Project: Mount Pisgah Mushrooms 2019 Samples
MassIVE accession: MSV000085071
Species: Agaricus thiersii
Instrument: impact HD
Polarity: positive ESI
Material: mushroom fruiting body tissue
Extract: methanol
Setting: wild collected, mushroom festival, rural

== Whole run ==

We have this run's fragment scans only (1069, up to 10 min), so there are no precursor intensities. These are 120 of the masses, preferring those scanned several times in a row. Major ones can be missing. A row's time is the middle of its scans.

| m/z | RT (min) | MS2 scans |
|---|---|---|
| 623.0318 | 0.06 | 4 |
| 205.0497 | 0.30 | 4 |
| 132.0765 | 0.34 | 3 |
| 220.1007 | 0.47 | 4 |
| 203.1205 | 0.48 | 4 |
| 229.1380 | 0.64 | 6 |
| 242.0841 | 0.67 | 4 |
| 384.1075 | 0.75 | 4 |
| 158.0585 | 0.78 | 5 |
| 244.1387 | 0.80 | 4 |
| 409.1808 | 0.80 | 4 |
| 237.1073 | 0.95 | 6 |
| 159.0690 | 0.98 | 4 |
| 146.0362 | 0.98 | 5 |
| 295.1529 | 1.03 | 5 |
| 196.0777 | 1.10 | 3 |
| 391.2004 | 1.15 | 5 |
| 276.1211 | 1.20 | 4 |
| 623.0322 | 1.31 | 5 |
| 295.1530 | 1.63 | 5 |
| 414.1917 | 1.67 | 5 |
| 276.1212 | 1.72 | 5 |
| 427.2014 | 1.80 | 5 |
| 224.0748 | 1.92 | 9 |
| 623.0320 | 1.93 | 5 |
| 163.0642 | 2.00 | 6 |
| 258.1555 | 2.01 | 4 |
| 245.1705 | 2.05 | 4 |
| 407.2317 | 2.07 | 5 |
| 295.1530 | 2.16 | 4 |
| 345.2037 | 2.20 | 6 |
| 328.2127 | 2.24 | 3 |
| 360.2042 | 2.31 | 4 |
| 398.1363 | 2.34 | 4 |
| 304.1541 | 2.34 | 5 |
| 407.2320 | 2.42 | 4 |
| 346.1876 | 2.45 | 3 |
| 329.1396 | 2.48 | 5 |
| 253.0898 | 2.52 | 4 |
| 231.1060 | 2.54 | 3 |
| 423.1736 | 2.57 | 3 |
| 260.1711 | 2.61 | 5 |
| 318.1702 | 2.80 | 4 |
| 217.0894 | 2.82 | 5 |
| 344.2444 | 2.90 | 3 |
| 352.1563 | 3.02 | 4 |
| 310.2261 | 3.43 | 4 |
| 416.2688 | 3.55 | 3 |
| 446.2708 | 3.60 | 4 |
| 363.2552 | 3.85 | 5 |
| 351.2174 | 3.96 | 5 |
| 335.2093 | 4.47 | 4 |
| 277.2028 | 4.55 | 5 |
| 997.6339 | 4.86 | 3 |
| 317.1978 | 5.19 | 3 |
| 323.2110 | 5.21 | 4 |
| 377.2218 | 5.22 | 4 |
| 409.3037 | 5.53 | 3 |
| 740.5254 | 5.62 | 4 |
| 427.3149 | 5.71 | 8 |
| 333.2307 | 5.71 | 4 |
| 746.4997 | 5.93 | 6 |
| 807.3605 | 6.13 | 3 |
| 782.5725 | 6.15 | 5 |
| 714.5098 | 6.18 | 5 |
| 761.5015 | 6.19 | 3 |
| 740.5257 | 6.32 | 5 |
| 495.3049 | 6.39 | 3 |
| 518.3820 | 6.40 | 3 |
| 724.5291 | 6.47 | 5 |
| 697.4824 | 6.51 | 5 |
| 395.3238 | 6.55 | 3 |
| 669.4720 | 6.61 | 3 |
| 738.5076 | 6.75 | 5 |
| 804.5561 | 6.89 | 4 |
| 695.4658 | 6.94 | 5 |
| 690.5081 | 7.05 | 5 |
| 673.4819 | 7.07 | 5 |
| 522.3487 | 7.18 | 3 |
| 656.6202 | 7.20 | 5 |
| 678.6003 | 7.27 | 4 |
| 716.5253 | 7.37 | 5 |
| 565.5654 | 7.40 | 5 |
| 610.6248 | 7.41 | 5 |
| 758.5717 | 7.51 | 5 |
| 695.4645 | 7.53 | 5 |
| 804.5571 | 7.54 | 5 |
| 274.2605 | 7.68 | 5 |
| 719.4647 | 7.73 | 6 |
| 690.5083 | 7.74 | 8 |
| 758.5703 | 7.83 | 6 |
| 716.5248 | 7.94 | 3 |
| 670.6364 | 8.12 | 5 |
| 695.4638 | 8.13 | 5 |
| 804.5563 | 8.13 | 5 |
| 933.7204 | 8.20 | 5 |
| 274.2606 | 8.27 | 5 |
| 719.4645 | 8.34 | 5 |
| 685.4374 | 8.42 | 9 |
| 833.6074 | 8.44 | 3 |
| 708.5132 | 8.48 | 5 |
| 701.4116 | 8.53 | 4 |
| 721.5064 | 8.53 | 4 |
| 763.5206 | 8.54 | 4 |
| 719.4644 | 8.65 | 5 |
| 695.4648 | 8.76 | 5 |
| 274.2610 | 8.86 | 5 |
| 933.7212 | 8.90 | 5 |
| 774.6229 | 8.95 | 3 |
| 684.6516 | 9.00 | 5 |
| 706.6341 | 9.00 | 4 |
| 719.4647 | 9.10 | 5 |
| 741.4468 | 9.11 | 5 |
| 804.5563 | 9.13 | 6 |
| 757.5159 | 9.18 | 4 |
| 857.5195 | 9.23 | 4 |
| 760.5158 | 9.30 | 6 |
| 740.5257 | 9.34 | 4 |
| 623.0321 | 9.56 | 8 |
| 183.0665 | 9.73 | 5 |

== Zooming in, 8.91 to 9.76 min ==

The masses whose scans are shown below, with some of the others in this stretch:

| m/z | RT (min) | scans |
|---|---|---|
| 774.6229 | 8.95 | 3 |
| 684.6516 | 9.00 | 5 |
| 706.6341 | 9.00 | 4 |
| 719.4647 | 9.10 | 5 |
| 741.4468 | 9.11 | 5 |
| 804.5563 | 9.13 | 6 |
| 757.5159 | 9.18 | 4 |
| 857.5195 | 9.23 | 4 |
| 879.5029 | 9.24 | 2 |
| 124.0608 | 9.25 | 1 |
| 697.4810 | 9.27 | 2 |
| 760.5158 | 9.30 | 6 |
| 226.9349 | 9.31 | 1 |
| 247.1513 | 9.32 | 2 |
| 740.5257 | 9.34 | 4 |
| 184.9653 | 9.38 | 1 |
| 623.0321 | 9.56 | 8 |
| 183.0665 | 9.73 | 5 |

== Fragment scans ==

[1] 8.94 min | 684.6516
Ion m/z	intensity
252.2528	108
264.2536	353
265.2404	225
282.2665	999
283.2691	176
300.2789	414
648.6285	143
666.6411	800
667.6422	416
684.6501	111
Tentative composition C42H86NO5+.

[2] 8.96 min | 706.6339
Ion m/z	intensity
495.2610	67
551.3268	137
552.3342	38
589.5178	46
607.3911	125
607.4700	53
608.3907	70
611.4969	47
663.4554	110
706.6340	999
Tentative composition C42H85NNaO5+. Another ion of the same compound would help confirm this.

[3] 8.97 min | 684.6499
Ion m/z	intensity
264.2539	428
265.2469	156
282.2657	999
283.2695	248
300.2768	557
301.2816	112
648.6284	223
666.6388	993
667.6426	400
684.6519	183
Tentative composition C42H86NO5+. Much of the strong signal is not assigned to this ion.

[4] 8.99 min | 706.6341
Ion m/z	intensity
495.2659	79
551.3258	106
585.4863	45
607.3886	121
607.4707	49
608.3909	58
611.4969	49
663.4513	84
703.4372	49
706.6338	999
Tentative composition C42H85NNaO5+. Another ion of the same compound would help confirm this.

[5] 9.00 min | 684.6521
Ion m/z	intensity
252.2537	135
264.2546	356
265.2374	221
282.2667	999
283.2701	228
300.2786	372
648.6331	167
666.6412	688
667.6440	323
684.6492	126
Tentative composition C42H86NO5+.

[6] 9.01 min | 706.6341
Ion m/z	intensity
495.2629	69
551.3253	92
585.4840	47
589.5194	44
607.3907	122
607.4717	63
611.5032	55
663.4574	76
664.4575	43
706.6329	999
Tentative composition C42H85NNaO5+. Another ion of the same compound would help confirm this.

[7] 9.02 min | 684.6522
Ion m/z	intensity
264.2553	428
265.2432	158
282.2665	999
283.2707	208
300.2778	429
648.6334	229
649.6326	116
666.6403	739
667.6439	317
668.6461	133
Tentative composition C42H86NO5+. Much of the strong signal is not assigned to this ion.

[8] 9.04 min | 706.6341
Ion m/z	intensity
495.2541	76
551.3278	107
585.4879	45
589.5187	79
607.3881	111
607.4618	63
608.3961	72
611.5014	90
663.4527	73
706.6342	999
Tentative composition C42H85NNaO5+. Another ion of the same compound would help confirm this.

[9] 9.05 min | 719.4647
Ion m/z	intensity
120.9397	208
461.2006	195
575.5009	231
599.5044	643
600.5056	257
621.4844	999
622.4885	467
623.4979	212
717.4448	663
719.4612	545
C39H69NaO8P+; most likely C39H69O8P as [M+Na]+. No structure assigned.

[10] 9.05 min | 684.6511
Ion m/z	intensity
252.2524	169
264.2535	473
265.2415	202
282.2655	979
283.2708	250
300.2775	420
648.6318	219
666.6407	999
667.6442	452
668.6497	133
C42H86NO5+; most likely C42H85NO5 as [M+H]+. No structure assigned. Much of the strong signal is not assigned to this ion.

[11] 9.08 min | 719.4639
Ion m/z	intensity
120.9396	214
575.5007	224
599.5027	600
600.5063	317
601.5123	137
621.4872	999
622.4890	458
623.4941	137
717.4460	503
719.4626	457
Tentative composition C39H69NaO8P+.

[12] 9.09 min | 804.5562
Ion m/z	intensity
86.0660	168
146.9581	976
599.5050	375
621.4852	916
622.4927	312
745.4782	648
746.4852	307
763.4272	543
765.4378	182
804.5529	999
Tentative composition C44H80NNaO8P+. (p = 0.78).
Assigned peaks:
- 599.5050: C39H67O4+
- 745.4782: C41H71NaO8P+
- 746.4852: C41H72NaO8P+•
- 804.5529: precursor

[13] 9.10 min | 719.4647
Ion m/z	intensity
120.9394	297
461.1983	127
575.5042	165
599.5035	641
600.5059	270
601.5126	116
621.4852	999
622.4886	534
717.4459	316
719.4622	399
Tentative composition C39H69NaO8P+. (p = 0.51).
Assigned peaks:
- 599.5035: C37H68NaO4+
- 621.4852: C39H66NaO4+
- 719.4622: precursor

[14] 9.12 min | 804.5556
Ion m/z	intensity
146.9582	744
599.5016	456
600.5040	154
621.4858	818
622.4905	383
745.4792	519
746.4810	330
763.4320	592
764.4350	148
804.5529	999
Tentatively the lipid PC 36:4 (C44H80NO8P, [M+Na]+). (p = 0.65).
Assigned peaks:
- 745.4792: C41H71NaO8P+
- 804.5529: precursor

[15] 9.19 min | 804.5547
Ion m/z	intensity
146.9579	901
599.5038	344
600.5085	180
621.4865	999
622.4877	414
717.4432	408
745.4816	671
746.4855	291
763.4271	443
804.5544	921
Tentatively the lipid PC 36:4 (C44H80NO8P, [M+Na]+). (p = 0.65).
Assigned peaks:
- 717.4432: C39H67NaO8P+
- 745.4816: C41H71NaO8P+
- 804.5544: precursor

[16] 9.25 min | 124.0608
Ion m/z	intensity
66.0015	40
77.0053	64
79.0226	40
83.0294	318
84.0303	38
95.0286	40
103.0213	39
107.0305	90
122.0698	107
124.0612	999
Tentative composition C3H10NO4+. A better scan would help confirm this.

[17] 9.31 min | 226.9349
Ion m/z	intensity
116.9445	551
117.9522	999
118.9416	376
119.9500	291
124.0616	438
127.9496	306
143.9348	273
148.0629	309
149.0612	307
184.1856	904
Likely inorganic or metal-containing ion. (p = 0.80)

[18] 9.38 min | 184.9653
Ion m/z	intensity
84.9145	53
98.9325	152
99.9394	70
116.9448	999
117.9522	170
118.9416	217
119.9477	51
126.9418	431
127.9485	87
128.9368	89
Likely inorganic or metal-containing ion. (p = 0.80)

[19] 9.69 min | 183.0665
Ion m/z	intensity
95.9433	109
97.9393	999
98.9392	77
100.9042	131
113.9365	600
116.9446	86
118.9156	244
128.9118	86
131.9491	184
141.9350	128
Likely inorganic or metal-containing ion. (p = 0.80)

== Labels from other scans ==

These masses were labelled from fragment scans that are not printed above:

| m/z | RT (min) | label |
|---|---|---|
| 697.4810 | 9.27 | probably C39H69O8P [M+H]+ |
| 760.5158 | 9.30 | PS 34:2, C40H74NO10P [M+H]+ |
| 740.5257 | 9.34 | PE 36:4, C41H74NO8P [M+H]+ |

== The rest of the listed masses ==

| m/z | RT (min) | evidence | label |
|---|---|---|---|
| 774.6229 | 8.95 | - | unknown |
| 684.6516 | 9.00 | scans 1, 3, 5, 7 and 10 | probably C42H85NO5 [M+H]+ (the spectrum may be mixed) |
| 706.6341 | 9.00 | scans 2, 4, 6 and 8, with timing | probably [M+Na]+ of the molecule that gives 684.6516 (C42H85NO5) |
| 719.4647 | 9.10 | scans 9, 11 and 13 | probably C39H69O8P [M+Na]+ |
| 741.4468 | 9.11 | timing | probably [M+2Na-H]+ of the molecule that gives 719.4647 (C39H69O8P) |
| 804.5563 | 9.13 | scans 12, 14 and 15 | tentatively PC 36:4, C44H80NO8P [M+Na]+ |
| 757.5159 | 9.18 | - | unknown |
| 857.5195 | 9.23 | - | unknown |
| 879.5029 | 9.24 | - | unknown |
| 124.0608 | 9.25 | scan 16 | tentatively C3H10NO4+ |
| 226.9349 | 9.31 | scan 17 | probably an inorganic or metal-containing ion |
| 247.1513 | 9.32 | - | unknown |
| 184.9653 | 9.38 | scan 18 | probably an inorganic or metal-containing ion |
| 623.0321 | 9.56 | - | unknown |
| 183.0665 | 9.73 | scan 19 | probably an inorganic or metal-containing ion |

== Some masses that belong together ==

- At 9.00 min, 2 masses probably come from one molecule, C42H85NO5: 684.6516 [M+H]+ and 706.6341 [M+Na]+.
- At 9.10 min, 2 masses probably come from one molecule, C39H69O8P: 719.4647 [M+Na]+ and 741.4468 [M+2Na-H]+.